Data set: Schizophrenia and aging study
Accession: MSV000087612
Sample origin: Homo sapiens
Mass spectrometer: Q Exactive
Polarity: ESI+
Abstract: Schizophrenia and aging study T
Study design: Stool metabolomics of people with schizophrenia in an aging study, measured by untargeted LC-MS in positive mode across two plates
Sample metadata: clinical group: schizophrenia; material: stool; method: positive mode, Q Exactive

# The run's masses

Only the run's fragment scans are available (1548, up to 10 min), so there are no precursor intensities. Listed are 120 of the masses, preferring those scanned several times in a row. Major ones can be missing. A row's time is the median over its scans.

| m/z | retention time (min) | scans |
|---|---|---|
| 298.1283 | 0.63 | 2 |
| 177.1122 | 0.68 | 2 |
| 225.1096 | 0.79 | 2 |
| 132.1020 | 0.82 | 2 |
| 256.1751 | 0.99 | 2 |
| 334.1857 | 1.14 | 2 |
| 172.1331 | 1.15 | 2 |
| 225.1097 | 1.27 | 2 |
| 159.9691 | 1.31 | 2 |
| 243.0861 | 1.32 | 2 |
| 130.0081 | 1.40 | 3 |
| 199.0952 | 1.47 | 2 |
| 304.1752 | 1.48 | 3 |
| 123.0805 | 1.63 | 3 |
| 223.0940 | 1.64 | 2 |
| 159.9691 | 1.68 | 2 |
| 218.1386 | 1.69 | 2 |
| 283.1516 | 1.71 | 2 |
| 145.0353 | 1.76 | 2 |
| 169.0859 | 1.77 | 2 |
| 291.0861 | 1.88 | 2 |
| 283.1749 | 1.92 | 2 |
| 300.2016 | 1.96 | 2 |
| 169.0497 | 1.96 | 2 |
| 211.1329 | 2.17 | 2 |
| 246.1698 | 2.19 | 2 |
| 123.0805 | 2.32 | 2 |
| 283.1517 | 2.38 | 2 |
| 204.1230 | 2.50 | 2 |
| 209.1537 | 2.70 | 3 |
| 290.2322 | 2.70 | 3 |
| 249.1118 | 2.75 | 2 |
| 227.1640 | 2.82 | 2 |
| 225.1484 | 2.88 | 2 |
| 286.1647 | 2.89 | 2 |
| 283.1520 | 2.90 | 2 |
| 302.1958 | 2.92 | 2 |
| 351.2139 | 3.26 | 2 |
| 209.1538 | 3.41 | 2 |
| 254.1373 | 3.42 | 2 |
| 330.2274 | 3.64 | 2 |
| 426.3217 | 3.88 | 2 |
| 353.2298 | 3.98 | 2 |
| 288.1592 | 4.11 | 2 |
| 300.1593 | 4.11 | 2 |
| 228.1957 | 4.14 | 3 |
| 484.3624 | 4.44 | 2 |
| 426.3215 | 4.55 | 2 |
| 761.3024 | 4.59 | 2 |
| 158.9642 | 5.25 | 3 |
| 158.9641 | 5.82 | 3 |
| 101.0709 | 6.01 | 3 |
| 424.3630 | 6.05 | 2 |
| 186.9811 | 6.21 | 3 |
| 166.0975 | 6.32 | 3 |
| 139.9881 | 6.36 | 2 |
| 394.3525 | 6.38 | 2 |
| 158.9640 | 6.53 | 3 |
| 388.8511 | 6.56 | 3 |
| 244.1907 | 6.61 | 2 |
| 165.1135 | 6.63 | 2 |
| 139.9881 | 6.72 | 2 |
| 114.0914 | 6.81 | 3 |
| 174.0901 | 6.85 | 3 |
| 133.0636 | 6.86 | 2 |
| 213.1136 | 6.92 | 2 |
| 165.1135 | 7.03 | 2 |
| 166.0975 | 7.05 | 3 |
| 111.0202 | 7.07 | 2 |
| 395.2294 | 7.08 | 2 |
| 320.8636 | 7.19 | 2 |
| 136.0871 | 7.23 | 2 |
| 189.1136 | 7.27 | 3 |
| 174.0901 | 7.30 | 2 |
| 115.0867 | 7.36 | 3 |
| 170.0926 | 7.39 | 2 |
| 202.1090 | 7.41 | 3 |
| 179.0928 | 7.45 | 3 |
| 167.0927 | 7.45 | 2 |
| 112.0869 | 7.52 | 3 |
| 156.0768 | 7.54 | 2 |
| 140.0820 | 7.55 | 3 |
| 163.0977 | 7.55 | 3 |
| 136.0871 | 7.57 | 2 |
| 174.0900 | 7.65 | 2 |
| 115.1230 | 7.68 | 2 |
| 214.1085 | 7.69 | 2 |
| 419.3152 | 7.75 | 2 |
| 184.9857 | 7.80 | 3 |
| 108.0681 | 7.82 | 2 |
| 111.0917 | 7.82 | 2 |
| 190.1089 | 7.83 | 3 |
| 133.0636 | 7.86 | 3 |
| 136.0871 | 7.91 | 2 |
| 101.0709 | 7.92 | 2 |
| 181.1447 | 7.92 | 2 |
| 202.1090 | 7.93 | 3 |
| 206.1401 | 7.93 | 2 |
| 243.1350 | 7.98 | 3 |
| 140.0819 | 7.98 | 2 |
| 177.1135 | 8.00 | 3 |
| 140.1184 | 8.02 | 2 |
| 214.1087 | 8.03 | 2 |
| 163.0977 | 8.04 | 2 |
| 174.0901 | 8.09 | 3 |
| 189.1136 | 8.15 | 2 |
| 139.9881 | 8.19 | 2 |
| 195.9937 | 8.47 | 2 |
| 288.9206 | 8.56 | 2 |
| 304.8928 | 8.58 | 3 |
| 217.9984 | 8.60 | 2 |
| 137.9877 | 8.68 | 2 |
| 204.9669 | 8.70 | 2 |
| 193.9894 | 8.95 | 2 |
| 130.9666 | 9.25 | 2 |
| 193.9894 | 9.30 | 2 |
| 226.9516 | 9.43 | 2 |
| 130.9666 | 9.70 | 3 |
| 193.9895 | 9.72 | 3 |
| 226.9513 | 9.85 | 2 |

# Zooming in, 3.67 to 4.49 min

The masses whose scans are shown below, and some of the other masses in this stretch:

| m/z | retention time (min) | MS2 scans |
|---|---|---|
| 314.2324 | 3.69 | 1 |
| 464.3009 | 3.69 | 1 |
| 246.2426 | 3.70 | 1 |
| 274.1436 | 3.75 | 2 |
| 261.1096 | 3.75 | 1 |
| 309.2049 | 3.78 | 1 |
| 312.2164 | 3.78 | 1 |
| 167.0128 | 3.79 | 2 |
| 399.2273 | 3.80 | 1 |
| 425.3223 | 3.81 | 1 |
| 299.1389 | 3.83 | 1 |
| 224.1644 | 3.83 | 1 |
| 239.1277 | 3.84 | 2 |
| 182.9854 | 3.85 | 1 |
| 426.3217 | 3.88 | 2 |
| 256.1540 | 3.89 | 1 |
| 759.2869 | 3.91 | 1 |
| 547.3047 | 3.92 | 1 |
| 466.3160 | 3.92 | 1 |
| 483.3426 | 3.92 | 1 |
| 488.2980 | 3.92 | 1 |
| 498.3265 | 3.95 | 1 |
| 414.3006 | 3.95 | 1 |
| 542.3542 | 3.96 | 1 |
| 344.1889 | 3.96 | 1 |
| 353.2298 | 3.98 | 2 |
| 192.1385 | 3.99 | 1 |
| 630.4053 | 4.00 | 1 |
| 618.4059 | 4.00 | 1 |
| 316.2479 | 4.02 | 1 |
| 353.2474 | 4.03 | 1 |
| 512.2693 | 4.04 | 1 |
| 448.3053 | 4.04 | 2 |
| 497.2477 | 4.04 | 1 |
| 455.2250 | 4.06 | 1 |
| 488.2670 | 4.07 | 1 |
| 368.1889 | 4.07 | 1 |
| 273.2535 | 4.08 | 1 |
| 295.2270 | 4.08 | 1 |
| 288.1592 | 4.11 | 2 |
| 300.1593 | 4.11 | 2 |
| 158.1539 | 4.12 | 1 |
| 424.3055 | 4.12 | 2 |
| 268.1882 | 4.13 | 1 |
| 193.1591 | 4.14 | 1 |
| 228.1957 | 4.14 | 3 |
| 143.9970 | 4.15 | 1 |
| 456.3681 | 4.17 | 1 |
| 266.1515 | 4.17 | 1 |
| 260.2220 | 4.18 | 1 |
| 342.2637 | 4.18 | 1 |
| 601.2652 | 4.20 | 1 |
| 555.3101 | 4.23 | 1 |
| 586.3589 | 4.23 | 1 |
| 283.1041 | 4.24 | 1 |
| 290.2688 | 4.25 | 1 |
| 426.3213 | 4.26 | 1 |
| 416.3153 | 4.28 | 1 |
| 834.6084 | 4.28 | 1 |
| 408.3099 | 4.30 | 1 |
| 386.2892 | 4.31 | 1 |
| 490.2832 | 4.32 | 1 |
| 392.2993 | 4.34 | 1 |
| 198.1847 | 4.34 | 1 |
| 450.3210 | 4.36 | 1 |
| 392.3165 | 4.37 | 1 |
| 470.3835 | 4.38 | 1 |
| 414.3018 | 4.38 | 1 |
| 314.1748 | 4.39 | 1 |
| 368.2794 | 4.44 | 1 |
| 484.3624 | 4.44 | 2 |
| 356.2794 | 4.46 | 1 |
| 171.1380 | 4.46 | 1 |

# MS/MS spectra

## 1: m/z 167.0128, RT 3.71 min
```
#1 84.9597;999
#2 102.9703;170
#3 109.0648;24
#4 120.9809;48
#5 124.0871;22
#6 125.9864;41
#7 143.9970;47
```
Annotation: Likely inorganic or metal-containing ion. (p = 0.80)

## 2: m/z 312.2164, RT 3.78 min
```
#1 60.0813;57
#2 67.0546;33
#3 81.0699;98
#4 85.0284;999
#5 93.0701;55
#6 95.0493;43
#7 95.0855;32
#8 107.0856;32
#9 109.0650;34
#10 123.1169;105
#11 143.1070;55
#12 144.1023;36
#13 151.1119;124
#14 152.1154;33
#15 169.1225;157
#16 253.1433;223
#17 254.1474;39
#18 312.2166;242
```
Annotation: CAR 10:2, C17H29NO4, [M+H]+; acylcarnitine by its class-specific fragments.
Peak assignments:
60.0813 = C3H10N+
81.0699 = C6H9+
85.0284 = C4H5O2+
93.0701 = C7H9+
95.0493 = C6H7O+
123.1169 = C9H15+
143.1070 = C8H15O2+
151.1119 = C10H15O+
169.1225 = C10H17O2+
253.1433 = C14H21O4+
312.2166 = precursor

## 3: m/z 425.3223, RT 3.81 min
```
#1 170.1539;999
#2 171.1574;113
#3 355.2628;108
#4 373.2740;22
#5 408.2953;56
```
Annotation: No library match. Candidate ion formulas, none certain: C20H45N2O7+, score 0.19. By mass alone: 170.1539 C10H20NO+.

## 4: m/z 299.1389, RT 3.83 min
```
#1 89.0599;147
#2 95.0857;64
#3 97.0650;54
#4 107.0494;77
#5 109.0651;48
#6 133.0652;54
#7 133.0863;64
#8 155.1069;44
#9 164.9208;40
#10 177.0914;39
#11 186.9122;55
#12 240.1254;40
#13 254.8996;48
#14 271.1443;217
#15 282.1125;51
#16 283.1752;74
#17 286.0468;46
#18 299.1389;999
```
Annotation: Ion formula C17H19N2O3+; adduct and structure open. (p = 0.93).
Peak assignments:
95.0857 = C7H11+
97.0650 = C6H9O+
107.0494 = C7H7O+
109.0651 = C7H9O+
133.0652 = C9H9O+
155.1069 = C9H15O2+
177.0914 = C11H13O2+
240.1254 = C15H16N2O+•
271.1443 = C16H19N2O2+
282.1125 = C17H16NO3+
299.1389 = precursor

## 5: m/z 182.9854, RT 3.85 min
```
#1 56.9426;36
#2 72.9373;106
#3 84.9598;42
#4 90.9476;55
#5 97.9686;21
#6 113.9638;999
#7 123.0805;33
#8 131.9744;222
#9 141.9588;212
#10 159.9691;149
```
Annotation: Likely inorganic or metal-containing ion. (p = 0.80)

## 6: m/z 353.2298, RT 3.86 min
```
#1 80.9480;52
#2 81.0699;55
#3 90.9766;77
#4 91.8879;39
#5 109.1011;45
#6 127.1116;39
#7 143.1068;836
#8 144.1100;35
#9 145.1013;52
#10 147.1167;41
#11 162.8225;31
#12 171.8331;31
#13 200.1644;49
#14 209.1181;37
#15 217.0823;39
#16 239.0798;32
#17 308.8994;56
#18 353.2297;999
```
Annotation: Best ion formula, uncertain: C18H34NaO5+. This scan alone may not settle the call. (p = 0.74).
Peak assignments:
81.0699 = C6H9+
109.1011 = C8H13+
127.1116 = C8H15O+
143.1068 = C8H15O2+
145.1013 = C11H13+
147.1167 = C11H15+
353.2297 = precursor

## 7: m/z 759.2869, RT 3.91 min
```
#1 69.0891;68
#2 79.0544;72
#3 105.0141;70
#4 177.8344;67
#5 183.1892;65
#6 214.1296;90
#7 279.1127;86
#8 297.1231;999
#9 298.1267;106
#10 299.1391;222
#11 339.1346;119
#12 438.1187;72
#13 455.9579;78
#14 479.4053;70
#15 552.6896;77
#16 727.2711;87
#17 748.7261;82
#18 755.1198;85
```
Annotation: Best ion formula, uncertain: C39H43N4O12+. The call may need more than this one scan. (p = 0.73).
Peak assignments:
79.0544 = C6H7+
279.1127 = C17H15N2O2+
297.1231 = C17H17N2O3+
299.1391 = C17H19N2O3+
339.1346 = C19H19N2O4+
438.1187 = C23H20NO8+

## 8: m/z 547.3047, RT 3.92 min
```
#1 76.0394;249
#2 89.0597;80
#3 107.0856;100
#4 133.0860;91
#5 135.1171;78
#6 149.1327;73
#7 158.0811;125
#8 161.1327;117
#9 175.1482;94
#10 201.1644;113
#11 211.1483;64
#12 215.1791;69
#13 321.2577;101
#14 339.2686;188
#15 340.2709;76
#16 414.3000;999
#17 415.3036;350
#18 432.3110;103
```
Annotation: Best ion formula, uncertain: C26H47N2O8S+.

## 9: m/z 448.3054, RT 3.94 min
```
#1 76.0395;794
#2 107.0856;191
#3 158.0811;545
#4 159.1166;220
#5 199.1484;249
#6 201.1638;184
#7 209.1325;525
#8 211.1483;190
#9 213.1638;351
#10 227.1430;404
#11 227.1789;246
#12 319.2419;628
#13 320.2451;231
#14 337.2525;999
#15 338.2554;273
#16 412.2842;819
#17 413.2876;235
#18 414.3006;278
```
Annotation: Putatively glycocholic acid (C26H43NO6, [M+H-H2O]+): CC(CCC(=O)NCC(=O)O)C1CCC2C3C(O)CC4CC(O)CCC4(C)C3CC(O)C12C A positional isomer or stereoisomer could give the same spectrum.
Peak assignments:
76.0395 = C2H6NO2+
107.0856 = C8H11+
158.0811 = C7H12NO3+
159.1166 = C12H15+
199.1484 = C15H19+
201.1638 = C15H21+
209.1325 = C16H17+
211.1483 = C16H19+
213.1638 = C16H21+
227.1430 = C16H19O+
227.1789 = C17H23+
319.2419 = C24H31+
337.2525 = C24H33O+
412.2842 = C26H38NO3+

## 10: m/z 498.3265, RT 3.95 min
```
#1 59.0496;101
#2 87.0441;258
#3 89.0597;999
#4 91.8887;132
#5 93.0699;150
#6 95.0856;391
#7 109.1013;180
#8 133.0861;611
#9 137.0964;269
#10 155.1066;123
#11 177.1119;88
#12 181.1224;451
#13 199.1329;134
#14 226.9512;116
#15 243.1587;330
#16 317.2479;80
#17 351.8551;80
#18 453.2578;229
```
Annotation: Likely formula C23H44O10 ([M+NH4]+, ion C23H48NO10+). (p = 0.90).
Peak assignments:
59.0496 = C3H7O+
87.0441 = C4H7O2+
89.0597 = C4H9O2+
93.0699 = C7H9+
95.0856 = C7H11+
109.1013 = C8H13+
133.0861 = C6H13O3+
137.0964 = C9H13O+
155.1066 = C9H15O2+
177.1119 = C8H17O4+
181.1224 = C11H17O2+
199.1329 = C11H19O3+
243.1587 = C13H23O4+
317.2479 = C21H33O2+

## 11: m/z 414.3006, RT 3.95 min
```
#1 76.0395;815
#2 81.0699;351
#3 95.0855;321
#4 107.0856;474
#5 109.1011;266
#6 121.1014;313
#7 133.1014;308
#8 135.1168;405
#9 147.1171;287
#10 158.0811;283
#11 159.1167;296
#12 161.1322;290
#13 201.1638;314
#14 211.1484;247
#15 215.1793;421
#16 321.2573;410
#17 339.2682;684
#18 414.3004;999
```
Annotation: Ion formula C26H40NO3+; adduct and structure open. (p = 1.00).
Peak assignments:
76.0395 = C2H6NO2+
81.0699 = C6H9+
95.0855 = C7H11+
107.0856 = C8H11+
109.1011 = C8H13+
121.1014 = C9H13+
133.1014 = C10H13+
135.1168 = C10H15+
147.1171 = C11H15+
158.0811 = C7H12NO3+
159.1167 = C12H15+
161.1322 = C12H17+
201.1638 = C15H21+
211.1484 = C16H19+
215.1793 = C16H23+
321.2573 = C24H33+
339.2682 = C24H35O+
414.3004 = precursor

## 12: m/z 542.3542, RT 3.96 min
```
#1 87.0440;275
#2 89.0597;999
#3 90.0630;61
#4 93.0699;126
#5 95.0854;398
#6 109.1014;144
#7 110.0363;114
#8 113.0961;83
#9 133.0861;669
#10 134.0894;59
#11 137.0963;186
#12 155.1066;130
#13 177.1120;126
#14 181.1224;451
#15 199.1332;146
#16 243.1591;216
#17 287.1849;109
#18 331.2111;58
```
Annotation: Likely formula C25H48O11 ([M+NH4]+, ion C25H52NO11+). (p = 0.96).
Peak assignments:
87.0440 = C4H7O2+
89.0597 = C4H9O2+
93.0699 = C7H9+
95.0854 = C7H11+
109.1014 = C8H13+
110.0363 = C6H6O2+•
113.0961 = C7H13O+
133.0861 = C6H13O3+
137.0963 = C9H13O+
155.1066 = C9H15O2+
177.1120 = C8H17O4+
181.1224 = C11H17O2+
199.1332 = C11H19O3+
243.1591 = C13H23O4+
287.1849 = C15H27O5+

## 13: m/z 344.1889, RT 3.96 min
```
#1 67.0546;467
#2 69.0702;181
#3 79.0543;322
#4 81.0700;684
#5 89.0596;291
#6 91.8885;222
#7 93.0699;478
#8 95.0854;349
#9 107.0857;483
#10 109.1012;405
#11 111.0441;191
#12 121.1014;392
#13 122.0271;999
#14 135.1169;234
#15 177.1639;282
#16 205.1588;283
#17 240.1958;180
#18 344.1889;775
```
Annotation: Ion formula C17H30NO4S+; adduct and structure open. (p = 0.93).
Peak assignments:
67.0546 = C5H7+
69.0702 = C5H9+
79.0543 = C6H7+
81.0700 = C6H9+
93.0699 = C7H9+
95.0854 = C7H11+
107.0857 = C8H11+
109.1012 = C8H13+
111.0441 = C6H7O2+
121.1014 = C9H13+
122.0271 = C3H8NO2S+
135.1169 = C10H15+
177.1639 = C13H21+
205.1588 = C14H21O+
240.1958 = C14H26NO2+
344.1889 = precursor

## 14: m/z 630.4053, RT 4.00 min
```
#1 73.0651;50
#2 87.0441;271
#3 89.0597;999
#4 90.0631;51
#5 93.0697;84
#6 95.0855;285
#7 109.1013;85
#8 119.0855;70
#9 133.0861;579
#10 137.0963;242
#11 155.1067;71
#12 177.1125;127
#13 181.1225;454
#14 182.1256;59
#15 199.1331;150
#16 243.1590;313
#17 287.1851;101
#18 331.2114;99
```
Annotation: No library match. Candidate ion formulas, none certain: C29H60NO13+, score 0.46. By mass alone: 155.1067 C9H15O2+, 137.0963 C9H13O+, 133.0861 C6H13O3+, 119.0855 C9H11+, 109.1013 C8H13+, 95.0855 C7H11+, 93.0697 C7H9+, 89.0597 C4H9O2+, 87.0441 C4H7O2+. Possible markers: 133.0861 (polyethylene glycol unit), 89.0597 (polyethylene glycol unit).

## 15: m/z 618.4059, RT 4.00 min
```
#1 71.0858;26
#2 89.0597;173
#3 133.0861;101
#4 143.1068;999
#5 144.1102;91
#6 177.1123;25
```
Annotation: Likely CCCCCC(=O)OCCOCCOCCOCCOCCOCCOCCOCCOCCOCCOCCO (C28H56O13, [M+NH4]+). (p = 0.72).
Candidates for C28H56O13 [M+NH4]+, with the chance of each:
72% CCCCCC(=O)OCCOCCOCCOCCOCCOCCOCCOCCOCCOCCOCCO
3% CCC(C)(C)C(=O)OCCOCCOCCOCCOCCOCCOCCOCCOCCOCCOCCO
25% none of these
Peak assignments:
89.0597 = C4H9O2+
133.0861 = C6H13O3+
143.1068 = C8H15O2+

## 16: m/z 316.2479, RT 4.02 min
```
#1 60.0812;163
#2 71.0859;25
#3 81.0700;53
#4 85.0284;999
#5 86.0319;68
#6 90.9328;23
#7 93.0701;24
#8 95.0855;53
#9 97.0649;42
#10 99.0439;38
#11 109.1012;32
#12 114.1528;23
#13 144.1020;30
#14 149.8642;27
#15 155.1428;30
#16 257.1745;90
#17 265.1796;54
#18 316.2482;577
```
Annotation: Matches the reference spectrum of CAR 10:0: C17H33NO4, ion [M+H]+. Branching and the place of the chain on the backbone are not determined.
Peak assignments:
60.0812 = C3H10N+
71.0859 = C5H11+
81.0700 = C6H9+
85.0284 = C4H5O2+
95.0855 = C7H11+
144.1020 = C7H14NO2+
155.1428 = C10H19O+
257.1745 = C14H25O4+
316.2482 = precursor

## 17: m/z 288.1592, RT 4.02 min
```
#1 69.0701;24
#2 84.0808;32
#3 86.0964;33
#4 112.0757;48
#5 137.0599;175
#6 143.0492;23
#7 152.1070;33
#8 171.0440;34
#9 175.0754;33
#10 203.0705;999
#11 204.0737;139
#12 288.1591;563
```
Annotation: Ion formula C17H22NO3+; adduct and structure open. (p = 1.00).
Peak assignments:
112.0757 = C6H10NO+
137.0599 = C8H9O2+
203.0705 = C12H11O3+
288.1591 = precursor

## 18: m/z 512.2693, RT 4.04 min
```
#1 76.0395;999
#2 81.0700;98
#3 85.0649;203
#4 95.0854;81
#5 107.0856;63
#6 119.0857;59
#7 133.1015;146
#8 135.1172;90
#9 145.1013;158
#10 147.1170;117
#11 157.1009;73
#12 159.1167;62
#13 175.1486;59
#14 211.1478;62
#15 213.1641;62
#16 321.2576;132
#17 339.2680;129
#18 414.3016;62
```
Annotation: Likely formula C26H41NO7S ([M+H]+, ion C26H42NO7S+). (p = 0.70).
Candidates, with the chance of each:
27% CC(CCC(=O)NCC(=O)O)C1CCC2C3CC=C4CC(OS(=O)(=O)O)CCC4(C)C3CCC12C as [M+H]+
5% CC(CCC(=O)NCC(=O)O)C1CCC2C3C(O)CC4CC(OS(=O)(=O)O)CCC4(C)C3CCC12C as [M+H-H2O]+
68% none of these
Peak assignments:
76.0395 = C2H6NO2+
81.0700 = C6H9+
85.0649 = C5H9O+
95.0854 = C7H11+
107.0856 = C8H11+
119.0857 = C9H11+
133.1015 = C10H13+
135.1172 = C10H15+
145.1013 = C11H13+
147.1170 = C11H15+
157.1009 = C12H13+
159.1167 = C12H15+
175.1486 = C13H19+
211.1478 = C16H19+
213.1641 = C16H21+
321.2576 = C24H33+
339.2680 = C24H35O+
414.3016 = C26H40NO3+

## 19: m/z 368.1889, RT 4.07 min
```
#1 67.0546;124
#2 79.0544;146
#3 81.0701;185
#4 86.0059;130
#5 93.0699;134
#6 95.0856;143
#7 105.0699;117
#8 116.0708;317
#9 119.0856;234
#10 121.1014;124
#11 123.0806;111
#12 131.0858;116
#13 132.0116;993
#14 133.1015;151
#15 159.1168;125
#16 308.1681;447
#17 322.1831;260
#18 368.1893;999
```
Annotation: Likely formula C19H29NO4S ([M+H]+, ion C19H30NO4S+). (p = 0.89).
Peak assignments:
67.0546 = C5H7+
79.0544 = C6H7+
81.0701 = C6H9+
86.0059 = C3H4NS+
93.0699 = C7H9+
95.0856 = C7H11+
105.0699 = C8H9+
116.0708 = C5H10NO2+
119.0856 = C9H11+
121.1014 = C9H13+
123.0806 = C8H11O+
131.0858 = C10H11+
132.0116 = C4H6NO2S+
133.1015 = C10H13+
159.1168 = C12H15+
308.1681 = C17H26NO2S+
322.1831 = C18H28NO2S+
368.1893 = precursor

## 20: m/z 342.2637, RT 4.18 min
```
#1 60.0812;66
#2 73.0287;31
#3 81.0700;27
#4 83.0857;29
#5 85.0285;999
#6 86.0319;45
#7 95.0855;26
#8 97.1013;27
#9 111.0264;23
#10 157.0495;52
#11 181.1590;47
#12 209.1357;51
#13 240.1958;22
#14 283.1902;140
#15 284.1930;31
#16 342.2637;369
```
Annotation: Fragments are those of a acylcarnitine. Mass fits CAR 12:1, C19H35NO4, as [M+H]+. Double-bond position and branching are not determined.
Peak assignments:
60.0812 = C3H10N+
85.0285 = C4H5O2+
157.0495 = C7H9O4+
181.1590 = C12H21O+
283.1902 = C16H27O4+
342.2637 = precursor

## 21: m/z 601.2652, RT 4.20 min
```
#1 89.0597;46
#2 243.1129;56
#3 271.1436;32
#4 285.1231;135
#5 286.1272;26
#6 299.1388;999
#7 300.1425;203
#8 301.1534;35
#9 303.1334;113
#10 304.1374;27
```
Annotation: Ion formula C33H37N4O7+; adduct and structure open. (p = 0.95).
Peak assignments:
243.1129 = C14H15N2O2+
285.1231 = C16H17N2O3+
299.1388 = C17H19N2O3+
303.1334 = C16H19N2O4+

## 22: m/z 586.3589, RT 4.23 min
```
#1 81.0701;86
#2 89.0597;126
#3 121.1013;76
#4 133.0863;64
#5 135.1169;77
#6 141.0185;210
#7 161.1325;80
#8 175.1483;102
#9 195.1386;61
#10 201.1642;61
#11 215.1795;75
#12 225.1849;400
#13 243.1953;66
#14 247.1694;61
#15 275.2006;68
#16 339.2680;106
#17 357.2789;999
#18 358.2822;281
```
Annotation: Likely formula C30H48O10 ([M+NH4]+, ion C30H52NO10+). (p = 0.96).
Candidates for C30H48O10 [M+NH4]+, with the chance of each:
14% CC(CCC(=O)O)C1CCC2C3C(O)CC4CC(OC5OC(C(=O)O)C(O)C(O)C5O)CCC4(C)C3CCC12C
11% chenodeoxycholoyl-24-O-(beta-glucuronate), CC(CCC(=O)OC1OC(C(=O)O)C(O)C(O)C1O)C1CCC2C3C(O)CC4CC(O)CCC4(C)C3CCC12C
6% hyodeoxycholate 6-O-(beta-glucuronate), CC(CCC(=O)O)C1CCC2C3CC(OC4OC(C(=O)O)C(O)C(O)C4O)C4CC(O)CCC4(C)C3CCC12C
5% deoxycholic acid 3-glucuronide, CC(CCC(=O)O)C1CCC2C3CCC4CC(OC5OC(C(=O)O)C(O)C(O)C5O)CCC4(C)C3CC(O)C12C
64% none of these
Peak assignments:
81.0701 = C6H9+
89.0597 = C4H9O2+
121.1013 = C9H13+
133.0863 = C6H13O3+
135.1169 = C10H15+
141.0185 = C6H5O4+
161.1325 = C12H17+
175.1483 = C13H19+
195.1386 = C12H19O2+
201.1642 = C15H21+
215.1795 = C16H23+
225.1849 = C14H25O2+
243.1953 = C14H27O3+
247.1694 = C16H23O2+
275.2006 = C18H27O2+
357.2789 = C24H37O2+

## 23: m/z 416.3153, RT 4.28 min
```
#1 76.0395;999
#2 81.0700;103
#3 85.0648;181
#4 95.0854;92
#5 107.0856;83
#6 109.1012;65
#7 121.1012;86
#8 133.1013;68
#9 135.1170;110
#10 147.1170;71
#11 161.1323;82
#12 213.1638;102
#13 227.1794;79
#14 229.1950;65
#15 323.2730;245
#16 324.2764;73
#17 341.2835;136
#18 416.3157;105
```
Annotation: Ion formula C26H42NO3+; adduct and structure open. (p = 1.00).
Peak assignments:
76.0395 = C2H6NO2+
81.0700 = C6H9+
85.0648 = C5H9O+
95.0854 = C7H11+
107.0856 = C8H11+
109.1012 = C8H13+
121.1012 = C9H13+
133.1013 = C10H13+
135.1170 = C10H15+
147.1170 = C11H15+
161.1323 = C12H17+
213.1638 = C16H21+
227.1794 = C17H23+
229.1950 = C17H25+
323.2730 = C24H35+
341.2835 = C24H37O+
416.3157 = precursor

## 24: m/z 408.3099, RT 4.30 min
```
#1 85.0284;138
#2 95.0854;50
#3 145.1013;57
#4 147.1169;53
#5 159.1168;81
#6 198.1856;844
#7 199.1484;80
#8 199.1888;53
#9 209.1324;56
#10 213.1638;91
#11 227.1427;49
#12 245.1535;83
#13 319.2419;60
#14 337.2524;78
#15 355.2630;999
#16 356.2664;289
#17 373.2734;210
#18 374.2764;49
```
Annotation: Ion formula C24H42NO4+; adduct and structure open. (p = 1.00). Class: Steroids and steroid derivatives.
Peak assignments:
85.0284 = C4H5O2+
95.0854 = C7H11+
145.1013 = C11H13+
147.1169 = C11H15+
159.1168 = C12H15+
198.1856 = C12H24NO+
199.1484 = C15H19+
209.1324 = C16H17+
213.1638 = C16H21+
319.2419 = C24H31+
337.2524 = C24H33O+
355.2630 = C24H35O2+
373.2734 = C24H37O3+

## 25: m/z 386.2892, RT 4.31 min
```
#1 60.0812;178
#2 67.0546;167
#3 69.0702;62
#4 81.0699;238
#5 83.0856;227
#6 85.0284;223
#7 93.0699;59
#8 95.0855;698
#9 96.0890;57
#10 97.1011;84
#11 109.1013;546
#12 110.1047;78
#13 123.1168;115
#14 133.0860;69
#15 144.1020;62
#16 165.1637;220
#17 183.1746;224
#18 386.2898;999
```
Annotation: Ion formula C21H40NO5+; adduct and structure open. (p = 1.00).
Peak assignments:
60.0812 = C3H10N+
67.0546 = C5H7+
69.0702 = C5H9+
81.0699 = C6H9+
83.0856 = C6H11+
85.0284 = C4H5O2+
93.0699 = C7H9+
95.0855 = C7H11+
97.1011 = C7H13+
109.1013 = C8H13+
123.1168 = C9H15+
144.1020 = C7H14NO2+
165.1637 = C12H21+
183.1746 = C12H23O+
386.2898 = precursor

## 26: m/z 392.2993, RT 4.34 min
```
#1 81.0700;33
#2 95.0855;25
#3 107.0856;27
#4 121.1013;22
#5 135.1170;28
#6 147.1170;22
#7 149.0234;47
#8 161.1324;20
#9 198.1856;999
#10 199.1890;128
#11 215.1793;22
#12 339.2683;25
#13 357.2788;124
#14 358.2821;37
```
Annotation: Likely formula C20H41NO6 ([M+H]+, ion C20H42NO6+). (p = 0.79).
Candidates for C20H41NO6 [M+H]+, with the chance of each:
23% CCCCCCCCCC(=O)NCCOCCOCCOCCOCCO (in silico)
77% none of these
Peak assignments:
198.1856 = C12H24NO+

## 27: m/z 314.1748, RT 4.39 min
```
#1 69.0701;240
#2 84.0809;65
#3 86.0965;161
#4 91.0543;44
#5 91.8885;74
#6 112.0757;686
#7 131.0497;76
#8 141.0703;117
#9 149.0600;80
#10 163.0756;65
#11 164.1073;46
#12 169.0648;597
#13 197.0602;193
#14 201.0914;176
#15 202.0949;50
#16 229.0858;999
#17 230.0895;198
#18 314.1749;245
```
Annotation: Ion formula C19H24NO3+; adduct and structure open. (p = 1.00).
Peak assignments:
69.0701 = C5H9+
84.0809 = C5H10N+
86.0965 = C5H12N+
91.0543 = C7H7+
112.0757 = C6H10NO+
131.0497 = C9H7O+
141.0703 = C11H9+
149.0600 = C9H9O2+
163.0756 = C10H11O2+
164.1073 = C10H14NO+
169.0648 = C12H9O+
197.0602 = C13H9O2+
201.0914 = C13H13O2+
229.0858 = C14H13O3+
314.1749 = precursor

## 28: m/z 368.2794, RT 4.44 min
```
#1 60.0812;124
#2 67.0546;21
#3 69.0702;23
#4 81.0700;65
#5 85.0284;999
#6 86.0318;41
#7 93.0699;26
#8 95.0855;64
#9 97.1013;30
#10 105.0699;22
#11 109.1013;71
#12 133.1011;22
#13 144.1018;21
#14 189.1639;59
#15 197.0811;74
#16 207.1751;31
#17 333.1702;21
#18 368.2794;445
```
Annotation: Ion formula C21H38NO4+; adduct and structure open. (p = 1.00). Class: Fatty Acyls.
Peak assignments:
60.0812 = C3H10N+
81.0700 = C6H9+
85.0284 = C4H5O2+
95.0855 = C7H11+
109.1013 = C8H13+
189.1639 = C14H21+
197.0811 = C10H13O4+
368.2794 = precursor

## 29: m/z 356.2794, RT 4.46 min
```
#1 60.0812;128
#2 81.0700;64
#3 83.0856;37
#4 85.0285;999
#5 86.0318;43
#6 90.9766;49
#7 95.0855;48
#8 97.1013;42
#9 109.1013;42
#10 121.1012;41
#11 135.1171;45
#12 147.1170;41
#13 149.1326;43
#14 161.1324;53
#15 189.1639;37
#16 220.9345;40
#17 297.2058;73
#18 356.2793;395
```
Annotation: Lipid: CAR 13:1 (C20H37NO4, [M+H]+). Double-bond position and branching are not determined.
Peak assignments:
60.0812 = C3H10N+
81.0700 = C6H9+
85.0285 = C4H5O2+
95.0855 = C7H11+
97.1013 = C7H13+
109.1013 = C8H13+
121.1012 = C9H13+
135.1171 = C10H15+
147.1170 = C11H15+
149.1326 = C11H17+
161.1324 = C12H17+
297.2058 = C17H29O4+
356.2793 = precursor

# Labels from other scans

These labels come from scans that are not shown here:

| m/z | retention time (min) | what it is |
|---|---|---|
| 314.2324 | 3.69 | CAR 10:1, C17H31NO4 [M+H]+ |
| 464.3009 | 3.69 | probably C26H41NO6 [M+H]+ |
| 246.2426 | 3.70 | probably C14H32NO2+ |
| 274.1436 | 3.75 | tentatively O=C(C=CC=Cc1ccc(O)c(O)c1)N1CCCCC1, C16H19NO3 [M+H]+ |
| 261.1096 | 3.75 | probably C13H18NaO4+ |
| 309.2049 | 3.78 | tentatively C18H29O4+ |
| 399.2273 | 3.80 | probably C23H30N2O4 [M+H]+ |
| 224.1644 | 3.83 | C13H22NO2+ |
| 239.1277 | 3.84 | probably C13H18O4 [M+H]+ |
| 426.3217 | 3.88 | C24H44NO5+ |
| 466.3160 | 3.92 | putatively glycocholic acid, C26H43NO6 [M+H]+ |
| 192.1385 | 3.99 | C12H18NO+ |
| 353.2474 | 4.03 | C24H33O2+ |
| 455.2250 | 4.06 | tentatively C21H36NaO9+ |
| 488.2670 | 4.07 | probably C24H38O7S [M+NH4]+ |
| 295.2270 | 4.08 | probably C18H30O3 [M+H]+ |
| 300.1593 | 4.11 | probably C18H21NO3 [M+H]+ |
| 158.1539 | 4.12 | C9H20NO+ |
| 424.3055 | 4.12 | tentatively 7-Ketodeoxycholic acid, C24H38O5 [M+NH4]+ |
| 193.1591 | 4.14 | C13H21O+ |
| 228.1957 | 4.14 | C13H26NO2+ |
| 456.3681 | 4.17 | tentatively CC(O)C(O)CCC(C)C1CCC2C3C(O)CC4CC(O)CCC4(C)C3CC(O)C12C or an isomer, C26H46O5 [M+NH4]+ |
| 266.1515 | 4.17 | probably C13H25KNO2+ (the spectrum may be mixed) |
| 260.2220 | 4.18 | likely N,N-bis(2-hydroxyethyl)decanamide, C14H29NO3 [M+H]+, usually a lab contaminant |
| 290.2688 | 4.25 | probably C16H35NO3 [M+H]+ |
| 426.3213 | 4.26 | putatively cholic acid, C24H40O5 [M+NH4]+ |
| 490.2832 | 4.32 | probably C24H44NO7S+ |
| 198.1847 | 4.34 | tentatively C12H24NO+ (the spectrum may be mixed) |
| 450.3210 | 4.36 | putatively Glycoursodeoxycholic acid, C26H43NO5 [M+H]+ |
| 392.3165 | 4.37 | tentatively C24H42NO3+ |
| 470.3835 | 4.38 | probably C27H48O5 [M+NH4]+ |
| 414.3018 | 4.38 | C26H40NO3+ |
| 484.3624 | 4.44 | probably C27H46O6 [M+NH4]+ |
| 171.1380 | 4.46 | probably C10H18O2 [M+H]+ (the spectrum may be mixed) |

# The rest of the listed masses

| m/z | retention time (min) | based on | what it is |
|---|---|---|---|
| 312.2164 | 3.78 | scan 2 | CAR 10:2, C17H29NO4 [M+H]+ |
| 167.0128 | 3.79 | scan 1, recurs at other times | probably an inorganic or metal-containing ion (perhaps background, or a peak's tail) |
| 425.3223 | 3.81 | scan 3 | no label |
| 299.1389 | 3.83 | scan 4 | C17H19N2O3+ |
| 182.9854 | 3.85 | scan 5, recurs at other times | probably an inorganic or metal-containing ion (perhaps background, or a peak's tail) |
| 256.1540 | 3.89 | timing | probably [M+NH4]+ of the molecule that gives 239.1277 (C13H18O4) |
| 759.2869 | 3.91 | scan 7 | tentatively C39H43N4O12+ |
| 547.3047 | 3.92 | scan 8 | tentatively C26H47N2O8S+ |
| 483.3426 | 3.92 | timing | probably [M+NH4]+ of the molecule that gives 466.3160 (putatively glycocholic acid) |
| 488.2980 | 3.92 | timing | probably [M+Na]+ of the molecule that gives 466.3160 (putatively glycocholic acid) |
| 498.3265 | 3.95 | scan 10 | probably C23H44O10 [M+NH4]+ |
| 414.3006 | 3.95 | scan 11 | C26H40NO3+ |
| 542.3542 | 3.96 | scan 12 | probably C25H48O11 [M+NH4]+ |
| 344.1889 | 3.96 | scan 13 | C17H30NO4S+ |
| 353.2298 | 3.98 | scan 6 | tentatively C18H34NaO5+ |
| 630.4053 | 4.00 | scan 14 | no label |
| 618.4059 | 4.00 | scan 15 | likely CCCCCC(=O)OCCOCCOCCOCCOCCOCCOCCOCCOCCOCCOCCO, C28H56O13 [M+NH4]+, usually a lab contaminant |
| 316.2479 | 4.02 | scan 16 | putatively CAR 10:0, C17H33NO4 [M+H]+ |
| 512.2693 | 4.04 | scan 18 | probably C26H41NO7S [M+H]+ |
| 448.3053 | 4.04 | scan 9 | putatively glycocholic acid, C26H43NO6 [M+H-H2O]+ |
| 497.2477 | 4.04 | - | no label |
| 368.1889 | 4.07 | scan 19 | probably C19H29NO4S [M+H]+ |
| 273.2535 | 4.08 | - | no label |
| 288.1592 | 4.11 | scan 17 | C17H22NO3+ |
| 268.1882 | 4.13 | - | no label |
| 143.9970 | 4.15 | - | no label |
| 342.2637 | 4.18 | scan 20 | CAR 12:1, C19H35NO4 [M+H]+ |
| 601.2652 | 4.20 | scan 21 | C33H37N4O7+ |
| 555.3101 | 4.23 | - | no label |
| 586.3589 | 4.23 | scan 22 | probably C30H48O10 [M+NH4]+ |
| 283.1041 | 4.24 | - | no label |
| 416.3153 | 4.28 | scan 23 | C26H42NO3+ |
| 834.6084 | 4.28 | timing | probably [2M+NH4]+ of the molecule that gives 426.3213 (putatively cholic acid) |
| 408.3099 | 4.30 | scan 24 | C24H42NO4+ |
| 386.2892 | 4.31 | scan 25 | C21H40NO5+ |
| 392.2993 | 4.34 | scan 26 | probably C20H41NO6 [M+H]+ |
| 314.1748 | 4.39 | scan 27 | C19H24NO3+ |
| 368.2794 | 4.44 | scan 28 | C21H38NO4+ |
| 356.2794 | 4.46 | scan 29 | CAR 13:1, C20H37NO4 [M+H]+ |

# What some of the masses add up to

- At 3.84 min, 2 masses probably come from one molecule, C13H18O4: 239.1277 [M+H]+ and 256.1540 [M+NH4]+.
- At 3.92 min, 3 masses probably come from one molecule, putatively glycocholic acid (C26H43NO6): 466.3160 [M+H]+, 488.2980 [M+Na]+ and 483.3426 [M+NH4]+.
- At 4.26 min, 2 masses probably come from one molecule, putatively cholic acid (C24H40O5): 426.3213 [M+NH4]+ and 834.6084 [2M+NH4]+.